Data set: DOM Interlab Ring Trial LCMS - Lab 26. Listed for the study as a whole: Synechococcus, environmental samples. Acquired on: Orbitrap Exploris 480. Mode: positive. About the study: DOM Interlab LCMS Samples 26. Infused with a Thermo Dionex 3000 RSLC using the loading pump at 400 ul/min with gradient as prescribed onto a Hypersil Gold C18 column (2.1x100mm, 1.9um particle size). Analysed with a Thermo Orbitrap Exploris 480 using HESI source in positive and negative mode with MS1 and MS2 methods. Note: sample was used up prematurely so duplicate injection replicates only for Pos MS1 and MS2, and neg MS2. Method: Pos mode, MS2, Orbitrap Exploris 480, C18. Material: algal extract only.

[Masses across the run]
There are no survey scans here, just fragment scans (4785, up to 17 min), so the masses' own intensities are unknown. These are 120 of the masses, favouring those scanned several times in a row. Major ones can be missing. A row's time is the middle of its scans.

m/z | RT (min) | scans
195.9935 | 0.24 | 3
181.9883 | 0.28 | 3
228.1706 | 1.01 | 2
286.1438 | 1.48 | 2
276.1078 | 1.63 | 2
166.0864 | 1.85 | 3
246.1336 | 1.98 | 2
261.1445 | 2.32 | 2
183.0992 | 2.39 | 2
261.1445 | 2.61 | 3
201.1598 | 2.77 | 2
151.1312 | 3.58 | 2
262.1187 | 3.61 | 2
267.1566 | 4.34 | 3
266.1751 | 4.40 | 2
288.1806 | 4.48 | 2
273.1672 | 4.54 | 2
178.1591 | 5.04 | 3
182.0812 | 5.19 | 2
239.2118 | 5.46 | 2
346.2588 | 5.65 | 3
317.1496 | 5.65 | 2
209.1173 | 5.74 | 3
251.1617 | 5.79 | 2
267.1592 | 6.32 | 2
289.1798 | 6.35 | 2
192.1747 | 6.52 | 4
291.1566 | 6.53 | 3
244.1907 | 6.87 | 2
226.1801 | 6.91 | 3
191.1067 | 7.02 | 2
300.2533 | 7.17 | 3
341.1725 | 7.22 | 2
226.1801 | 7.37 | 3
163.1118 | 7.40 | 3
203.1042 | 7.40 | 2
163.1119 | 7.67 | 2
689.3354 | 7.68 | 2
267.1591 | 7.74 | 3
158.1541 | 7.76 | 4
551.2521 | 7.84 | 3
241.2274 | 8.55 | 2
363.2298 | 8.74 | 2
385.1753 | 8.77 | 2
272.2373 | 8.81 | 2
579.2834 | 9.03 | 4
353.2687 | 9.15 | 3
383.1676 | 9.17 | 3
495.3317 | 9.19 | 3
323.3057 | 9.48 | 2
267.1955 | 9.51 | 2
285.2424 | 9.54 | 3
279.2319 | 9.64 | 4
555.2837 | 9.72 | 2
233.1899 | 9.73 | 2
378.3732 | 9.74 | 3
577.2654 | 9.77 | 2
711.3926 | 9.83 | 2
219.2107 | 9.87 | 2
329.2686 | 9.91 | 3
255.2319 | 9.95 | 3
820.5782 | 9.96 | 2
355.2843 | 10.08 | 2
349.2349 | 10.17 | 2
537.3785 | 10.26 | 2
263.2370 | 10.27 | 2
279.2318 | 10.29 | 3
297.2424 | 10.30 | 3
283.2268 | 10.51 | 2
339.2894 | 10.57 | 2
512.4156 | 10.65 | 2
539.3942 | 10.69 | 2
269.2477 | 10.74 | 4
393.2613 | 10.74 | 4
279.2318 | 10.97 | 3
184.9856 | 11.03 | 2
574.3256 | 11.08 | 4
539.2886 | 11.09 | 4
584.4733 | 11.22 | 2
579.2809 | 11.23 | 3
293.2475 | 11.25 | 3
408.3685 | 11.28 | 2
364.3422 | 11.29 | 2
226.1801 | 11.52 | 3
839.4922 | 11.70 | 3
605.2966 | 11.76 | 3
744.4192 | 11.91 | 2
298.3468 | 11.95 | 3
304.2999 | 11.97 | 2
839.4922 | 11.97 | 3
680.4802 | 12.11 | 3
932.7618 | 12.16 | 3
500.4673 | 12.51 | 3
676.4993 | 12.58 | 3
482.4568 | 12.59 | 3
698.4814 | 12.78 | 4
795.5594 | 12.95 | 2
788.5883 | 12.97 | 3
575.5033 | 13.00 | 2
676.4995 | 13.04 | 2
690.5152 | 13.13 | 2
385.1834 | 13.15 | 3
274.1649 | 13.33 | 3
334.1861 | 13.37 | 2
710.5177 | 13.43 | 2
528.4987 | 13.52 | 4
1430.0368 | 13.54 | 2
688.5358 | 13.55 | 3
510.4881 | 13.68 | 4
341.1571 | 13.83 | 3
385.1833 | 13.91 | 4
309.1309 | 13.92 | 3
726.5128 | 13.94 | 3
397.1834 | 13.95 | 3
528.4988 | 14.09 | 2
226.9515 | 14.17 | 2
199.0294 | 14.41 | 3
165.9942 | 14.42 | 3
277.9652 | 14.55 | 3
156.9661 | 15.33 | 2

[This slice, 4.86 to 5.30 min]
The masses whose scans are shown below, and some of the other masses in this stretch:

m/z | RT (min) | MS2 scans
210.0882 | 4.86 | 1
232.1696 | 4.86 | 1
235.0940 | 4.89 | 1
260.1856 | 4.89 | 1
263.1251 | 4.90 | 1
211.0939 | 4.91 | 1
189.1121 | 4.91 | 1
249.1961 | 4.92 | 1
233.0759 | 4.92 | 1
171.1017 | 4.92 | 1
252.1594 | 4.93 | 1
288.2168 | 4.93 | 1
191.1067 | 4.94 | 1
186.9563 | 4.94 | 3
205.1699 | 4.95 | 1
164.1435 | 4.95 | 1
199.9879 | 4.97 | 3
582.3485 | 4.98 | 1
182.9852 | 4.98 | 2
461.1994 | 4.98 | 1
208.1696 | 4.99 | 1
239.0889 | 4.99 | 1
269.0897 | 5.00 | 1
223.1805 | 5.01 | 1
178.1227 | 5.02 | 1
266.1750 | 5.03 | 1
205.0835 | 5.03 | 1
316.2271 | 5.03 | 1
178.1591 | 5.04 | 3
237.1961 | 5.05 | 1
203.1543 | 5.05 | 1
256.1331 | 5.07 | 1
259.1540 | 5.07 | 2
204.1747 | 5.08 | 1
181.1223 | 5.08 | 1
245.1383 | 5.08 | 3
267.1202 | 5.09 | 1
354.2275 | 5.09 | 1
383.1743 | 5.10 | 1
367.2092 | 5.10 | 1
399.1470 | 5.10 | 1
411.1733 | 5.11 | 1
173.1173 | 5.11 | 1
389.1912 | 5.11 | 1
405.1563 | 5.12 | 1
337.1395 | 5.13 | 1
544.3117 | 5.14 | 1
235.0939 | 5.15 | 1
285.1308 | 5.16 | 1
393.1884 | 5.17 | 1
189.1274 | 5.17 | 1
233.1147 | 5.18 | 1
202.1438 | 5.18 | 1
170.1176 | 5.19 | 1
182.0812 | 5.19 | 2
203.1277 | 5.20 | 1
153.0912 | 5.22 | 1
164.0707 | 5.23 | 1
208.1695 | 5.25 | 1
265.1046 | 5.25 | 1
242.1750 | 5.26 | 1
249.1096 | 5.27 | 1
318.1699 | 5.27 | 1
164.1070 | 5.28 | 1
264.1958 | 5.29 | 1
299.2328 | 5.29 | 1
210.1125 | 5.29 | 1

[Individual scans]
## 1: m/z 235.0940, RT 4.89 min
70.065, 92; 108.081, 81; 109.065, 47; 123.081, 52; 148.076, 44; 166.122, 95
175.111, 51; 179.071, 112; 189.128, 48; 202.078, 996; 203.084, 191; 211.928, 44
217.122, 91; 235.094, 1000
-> Ion formula C11H16NaO4+; adduct and structure open. This ion alone may not settle the call.

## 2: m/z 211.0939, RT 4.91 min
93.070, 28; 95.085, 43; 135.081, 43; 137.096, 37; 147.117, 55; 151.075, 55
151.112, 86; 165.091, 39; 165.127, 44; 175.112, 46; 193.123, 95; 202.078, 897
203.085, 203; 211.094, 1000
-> Ion formula C9H16NaO4+; adduct and structure open. This ion alone may not settle the call. Much of the strong signal is not assigned to this ion.

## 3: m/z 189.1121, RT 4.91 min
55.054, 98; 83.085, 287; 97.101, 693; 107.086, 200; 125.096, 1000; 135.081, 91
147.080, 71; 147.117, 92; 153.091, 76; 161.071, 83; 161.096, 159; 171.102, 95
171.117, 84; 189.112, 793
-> Ion formula C9H17O4+; adduct and structure open. Class: Fatty Acyls.

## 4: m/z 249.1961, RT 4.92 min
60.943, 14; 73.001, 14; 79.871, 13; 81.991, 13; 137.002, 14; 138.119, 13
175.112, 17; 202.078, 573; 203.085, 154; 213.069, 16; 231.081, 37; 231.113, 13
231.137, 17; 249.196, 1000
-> Ion formula C15H25N2O+; adduct and structure open. This ion alone may not settle the call.

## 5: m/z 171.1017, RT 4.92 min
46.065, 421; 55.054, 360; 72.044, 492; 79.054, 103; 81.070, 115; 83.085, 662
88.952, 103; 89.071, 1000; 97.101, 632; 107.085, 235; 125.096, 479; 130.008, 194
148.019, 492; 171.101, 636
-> Assigned ions: 125.096 C8H13O+, 97.101 C7H13+, 83.085 C6H11+. C9H15O3+; most likely C9H14O3 as [M+H]+. No structure assigned.

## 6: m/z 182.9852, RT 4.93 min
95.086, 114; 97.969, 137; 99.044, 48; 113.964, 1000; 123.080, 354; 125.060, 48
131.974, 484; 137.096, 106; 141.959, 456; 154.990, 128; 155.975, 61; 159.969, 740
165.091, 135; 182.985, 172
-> Precursor loses CO to 154.990.

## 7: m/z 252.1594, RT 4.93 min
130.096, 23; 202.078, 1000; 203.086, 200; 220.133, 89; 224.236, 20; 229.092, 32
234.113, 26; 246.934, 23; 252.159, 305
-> Ion formula C14H22NO3+; adduct and structure open. This ion alone may not settle the call. Much of the strong signal is not assigned to this ion.

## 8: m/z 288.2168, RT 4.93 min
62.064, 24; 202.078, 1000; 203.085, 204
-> Best ion formula, uncertain: C15H30NO4+. Much of the strong signal is not assigned to this ion.

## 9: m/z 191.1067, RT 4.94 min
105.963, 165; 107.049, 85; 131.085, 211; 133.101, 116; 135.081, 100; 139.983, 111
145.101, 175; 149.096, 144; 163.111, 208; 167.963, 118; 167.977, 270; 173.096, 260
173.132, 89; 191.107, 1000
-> Ion formula C12H15O2+; adduct and structure open.

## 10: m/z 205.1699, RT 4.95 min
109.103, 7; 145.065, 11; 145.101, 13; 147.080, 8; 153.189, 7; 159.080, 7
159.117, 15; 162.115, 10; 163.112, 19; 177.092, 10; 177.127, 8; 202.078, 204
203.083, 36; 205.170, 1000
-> By mass alone: 159.117 C12H15+, 145.101 C11H13+.

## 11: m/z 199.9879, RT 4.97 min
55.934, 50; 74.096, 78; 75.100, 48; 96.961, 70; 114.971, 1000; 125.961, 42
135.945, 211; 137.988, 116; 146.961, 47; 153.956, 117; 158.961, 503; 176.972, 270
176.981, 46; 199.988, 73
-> Reads as inorganic or metal-containing ion.

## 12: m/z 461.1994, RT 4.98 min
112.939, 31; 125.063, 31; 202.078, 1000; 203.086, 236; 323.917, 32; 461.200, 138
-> Formula candidates: C19H34NaO11+ 0.20.

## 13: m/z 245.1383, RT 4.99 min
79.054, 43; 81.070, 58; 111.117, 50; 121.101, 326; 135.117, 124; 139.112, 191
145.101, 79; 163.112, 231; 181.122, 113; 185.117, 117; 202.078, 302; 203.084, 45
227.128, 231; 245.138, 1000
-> C12H21O5+; most likely C12H20O5 as [M+H]+. No structure assigned.
Ranked candidates for C12H20O5 [M+H]+: Pandangolide 1a, CC1CCCCCC(O)C(=O)C(O)CC(=O)O1 9%; 6-[5-(carboxymethyl)oxolan-2-yl]hexanoic acid, O=C(O)CCCCCC1CCC(CC(=O)O)O1 5%; O=C(O)CCCCCCCC1OC(=O)CC1O 3%; something else 83%

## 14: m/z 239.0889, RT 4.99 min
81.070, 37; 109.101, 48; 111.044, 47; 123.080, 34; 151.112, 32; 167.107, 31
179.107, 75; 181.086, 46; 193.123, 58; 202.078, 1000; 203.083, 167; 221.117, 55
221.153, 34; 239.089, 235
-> Ion formula C10H16NaO5+; adduct and structure open. This ion alone may not settle the call. Much of the strong signal is not assigned to this ion.

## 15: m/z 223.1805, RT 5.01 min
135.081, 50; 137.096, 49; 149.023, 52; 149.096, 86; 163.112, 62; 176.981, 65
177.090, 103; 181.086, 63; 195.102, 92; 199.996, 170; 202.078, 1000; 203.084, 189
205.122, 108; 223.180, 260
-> By mass alone: 163.112 C11H15O+, 149.096 C10H13O+.

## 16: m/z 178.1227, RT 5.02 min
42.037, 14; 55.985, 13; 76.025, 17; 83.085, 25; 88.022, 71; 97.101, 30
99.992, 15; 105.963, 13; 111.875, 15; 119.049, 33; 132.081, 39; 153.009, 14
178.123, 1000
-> Assigned product ions: 132.081 C9H10N+, 119.049 C8H7O+, 97.101 C7H13+. Best ion formula, uncertain: C11H16NO+.

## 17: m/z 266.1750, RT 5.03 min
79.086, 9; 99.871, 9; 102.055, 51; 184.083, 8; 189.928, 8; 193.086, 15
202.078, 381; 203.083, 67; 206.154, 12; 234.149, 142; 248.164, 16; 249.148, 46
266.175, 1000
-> Assigned ions: 249.148 C15H21O3+, 248.164 C15H22NO2+, 234.149 C14H20NO2+, 102.055 C4H8NO2+. Best ion formula, uncertain: C15H24NO3+.

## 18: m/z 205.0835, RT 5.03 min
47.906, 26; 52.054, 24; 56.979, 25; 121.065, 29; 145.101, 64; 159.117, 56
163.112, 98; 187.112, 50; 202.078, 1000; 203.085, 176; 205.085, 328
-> Best ion formula, uncertain: C10H14NaO3+. This ion alone may not settle the call.

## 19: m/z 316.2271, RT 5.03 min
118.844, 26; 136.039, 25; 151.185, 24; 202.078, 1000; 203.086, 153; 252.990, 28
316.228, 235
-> Best ion formula, uncertain: C20H30NO2+. Much of the strong signal is not assigned to this ion.

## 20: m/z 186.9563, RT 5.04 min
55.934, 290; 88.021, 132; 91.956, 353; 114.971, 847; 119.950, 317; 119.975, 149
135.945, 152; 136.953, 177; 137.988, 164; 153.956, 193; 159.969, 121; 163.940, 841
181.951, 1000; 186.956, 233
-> Reads as inorganic or metal-containing ion.

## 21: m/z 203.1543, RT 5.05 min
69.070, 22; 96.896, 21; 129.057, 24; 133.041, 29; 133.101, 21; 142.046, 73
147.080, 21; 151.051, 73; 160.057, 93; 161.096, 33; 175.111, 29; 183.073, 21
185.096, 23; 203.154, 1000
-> By mass alone: 133.101 C10H13+, 69.070 C5H9+.

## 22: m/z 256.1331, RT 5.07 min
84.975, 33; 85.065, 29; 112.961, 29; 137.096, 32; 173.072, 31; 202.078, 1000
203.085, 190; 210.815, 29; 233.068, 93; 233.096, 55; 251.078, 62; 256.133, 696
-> Best ion formula, uncertain: C16H18NO2+.

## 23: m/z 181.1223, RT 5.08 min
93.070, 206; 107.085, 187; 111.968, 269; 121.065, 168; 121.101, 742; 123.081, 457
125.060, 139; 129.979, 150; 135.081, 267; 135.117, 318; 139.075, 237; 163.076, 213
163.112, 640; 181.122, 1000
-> Ion formula C11H17O2+; adduct and structure open.

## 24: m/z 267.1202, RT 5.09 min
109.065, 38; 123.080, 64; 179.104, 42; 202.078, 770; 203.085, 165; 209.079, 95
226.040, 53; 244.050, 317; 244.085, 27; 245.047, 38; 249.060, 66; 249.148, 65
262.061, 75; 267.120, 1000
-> Ion formula C12H20NaO5+; adduct and structure open. This ion alone may not settle the call.

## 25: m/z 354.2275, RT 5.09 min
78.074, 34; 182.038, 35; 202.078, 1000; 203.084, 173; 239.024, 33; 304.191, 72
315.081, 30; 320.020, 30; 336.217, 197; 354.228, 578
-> Formula candidates: C19H32NO5+ 0.24. Precursor loses H2O to 336.217.

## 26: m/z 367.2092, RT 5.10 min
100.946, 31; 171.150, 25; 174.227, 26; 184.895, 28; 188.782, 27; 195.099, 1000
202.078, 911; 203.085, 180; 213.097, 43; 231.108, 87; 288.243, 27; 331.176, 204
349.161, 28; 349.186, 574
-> Ion formula C18H32NaO6+; adduct and structure open.

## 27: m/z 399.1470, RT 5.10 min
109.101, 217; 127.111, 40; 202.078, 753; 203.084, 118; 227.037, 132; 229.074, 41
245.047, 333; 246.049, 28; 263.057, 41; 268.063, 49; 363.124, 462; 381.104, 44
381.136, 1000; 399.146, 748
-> C22H24ClN2O3+; most likely C22H23ClN2O3 as [M+H]+. No structure assigned.
Ranked candidates for C22H23ClN2O3 [M+H]+: COc1ccc(-n2nc(C3(O)CCC(O)CC3)cc2-c2ccc(Cl)cc2)cc1 4%; COc1ccc(-c2cc(C3(O)CCC(O)CC3)nn2-c2ccc(Cl)cc2)cc1 3%; OCc1ccc(-c2cc(C3(O)CCC(O)CC3)nn2-c2ccc(Cl)cc2)cc1 3%; OCc1ccc(-n2nc(C3(O)CCC(O)CC3)cc2-c2ccc(Cl)cc2)cc1 3%; something else 87%

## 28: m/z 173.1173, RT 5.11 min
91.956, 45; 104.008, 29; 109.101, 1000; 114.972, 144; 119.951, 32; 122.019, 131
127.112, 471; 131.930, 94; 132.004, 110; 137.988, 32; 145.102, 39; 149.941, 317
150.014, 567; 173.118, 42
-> Assigned ions: 127.112 C8H15O+, 109.101 C8H13+. C9H17O3+; most likely C9H16O3 as [M+H]+. No structure assigned.

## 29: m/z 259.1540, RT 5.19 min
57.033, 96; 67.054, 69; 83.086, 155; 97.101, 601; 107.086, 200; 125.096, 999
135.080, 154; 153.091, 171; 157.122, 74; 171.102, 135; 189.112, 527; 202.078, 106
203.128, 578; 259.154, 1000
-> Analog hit: Diethyl 2-methyl-3-oxosuccinate | CCOC(=O)C(=O)C(C)C(=O)OCC | [M+H]+ | delta +56.0626 | +C4H8. Ion C13H23O5+, neutral C13H22O5. The formula is firmer than the structure.

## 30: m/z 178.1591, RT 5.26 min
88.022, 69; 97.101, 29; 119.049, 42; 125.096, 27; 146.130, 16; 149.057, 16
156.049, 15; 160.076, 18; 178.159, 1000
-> By mass alone: 97.101 C7H13+.

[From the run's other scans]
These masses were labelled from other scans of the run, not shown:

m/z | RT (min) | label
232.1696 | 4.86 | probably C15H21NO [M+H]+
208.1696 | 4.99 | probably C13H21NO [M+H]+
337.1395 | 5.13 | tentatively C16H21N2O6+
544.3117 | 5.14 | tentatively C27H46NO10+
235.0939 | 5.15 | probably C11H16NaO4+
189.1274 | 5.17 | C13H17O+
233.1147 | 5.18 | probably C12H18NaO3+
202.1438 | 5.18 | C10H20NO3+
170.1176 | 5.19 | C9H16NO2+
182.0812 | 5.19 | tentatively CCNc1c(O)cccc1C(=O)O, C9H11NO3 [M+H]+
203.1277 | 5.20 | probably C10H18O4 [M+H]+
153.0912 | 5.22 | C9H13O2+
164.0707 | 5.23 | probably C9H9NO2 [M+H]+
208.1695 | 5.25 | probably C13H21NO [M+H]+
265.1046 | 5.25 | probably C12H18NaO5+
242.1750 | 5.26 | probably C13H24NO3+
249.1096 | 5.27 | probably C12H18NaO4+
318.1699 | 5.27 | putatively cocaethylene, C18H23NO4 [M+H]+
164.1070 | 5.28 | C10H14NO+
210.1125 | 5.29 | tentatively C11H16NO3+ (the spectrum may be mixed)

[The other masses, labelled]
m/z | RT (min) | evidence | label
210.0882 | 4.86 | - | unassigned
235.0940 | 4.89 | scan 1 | probably C11H16NaO4+
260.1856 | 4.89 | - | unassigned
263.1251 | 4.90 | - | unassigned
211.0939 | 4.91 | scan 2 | probably C9H16NaO4+ (the spectrum may be mixed)
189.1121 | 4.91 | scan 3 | C9H17O4+
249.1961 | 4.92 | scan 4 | probably C15H25N2O+
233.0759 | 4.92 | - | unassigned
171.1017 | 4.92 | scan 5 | probably C9H14O3 [M+H]+
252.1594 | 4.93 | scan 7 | probably C14H22NO3+ (the spectrum may be mixed)
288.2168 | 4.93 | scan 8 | tentatively C15H30NO4+ (the spectrum may be mixed)
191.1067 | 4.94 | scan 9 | C12H15O2+
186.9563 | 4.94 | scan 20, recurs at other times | probably an inorganic or metal-containing ion (perhaps background, or a peak's tail)
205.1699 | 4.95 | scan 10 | unassigned
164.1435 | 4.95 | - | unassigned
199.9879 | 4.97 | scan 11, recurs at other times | probably an inorganic or metal-containing ion (perhaps background, or a peak's tail)
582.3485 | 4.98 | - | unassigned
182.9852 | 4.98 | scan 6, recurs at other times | unassigned (perhaps background, or a peak's tail)
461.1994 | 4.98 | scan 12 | unassigned
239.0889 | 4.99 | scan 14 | probably C10H16NaO5+ (the spectrum may be mixed)
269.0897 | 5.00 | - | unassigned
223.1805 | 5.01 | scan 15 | unassigned
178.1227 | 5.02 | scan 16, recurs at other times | tentatively C11H16NO+ (perhaps background, or a peak's tail)
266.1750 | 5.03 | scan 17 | tentatively C15H24NO3+
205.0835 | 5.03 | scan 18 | tentatively C10H14NaO3+
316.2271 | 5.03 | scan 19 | tentatively C20H30NO2+ (the spectrum may be mixed)
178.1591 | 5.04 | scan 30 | unassigned
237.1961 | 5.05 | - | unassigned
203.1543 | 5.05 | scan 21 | unassigned
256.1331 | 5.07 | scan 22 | tentatively C16H18NO2+
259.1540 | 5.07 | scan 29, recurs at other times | probably C13H22O5 [M+H]+ (perhaps background, or a peak's tail)
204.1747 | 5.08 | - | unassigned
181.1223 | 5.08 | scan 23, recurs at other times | C11H17O2+ (perhaps background, or a peak's tail)
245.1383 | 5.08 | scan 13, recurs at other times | probably C12H20O5 [M+H]+ (perhaps background, or a peak's tail)
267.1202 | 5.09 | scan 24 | probably C12H20NaO5+
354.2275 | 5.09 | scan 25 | unassigned
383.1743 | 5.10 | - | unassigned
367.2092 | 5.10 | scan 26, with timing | probably [2M+Na]+ of the molecule that gives 173.1173 (C9H16O3)
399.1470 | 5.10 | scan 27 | probably C22H23ClN2O3 [M+H]+
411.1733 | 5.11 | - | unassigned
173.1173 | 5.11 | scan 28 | probably C9H16O3 [M+H]+
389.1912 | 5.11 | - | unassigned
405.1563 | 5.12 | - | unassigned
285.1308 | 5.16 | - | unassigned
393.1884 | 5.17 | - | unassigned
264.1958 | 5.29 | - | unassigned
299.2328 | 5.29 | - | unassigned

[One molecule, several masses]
- At 5.11 min, 2 masses probably come from one molecule, C9H16O3: 173.1173 [M+H]+ and 367.2092 [2M+Na]+.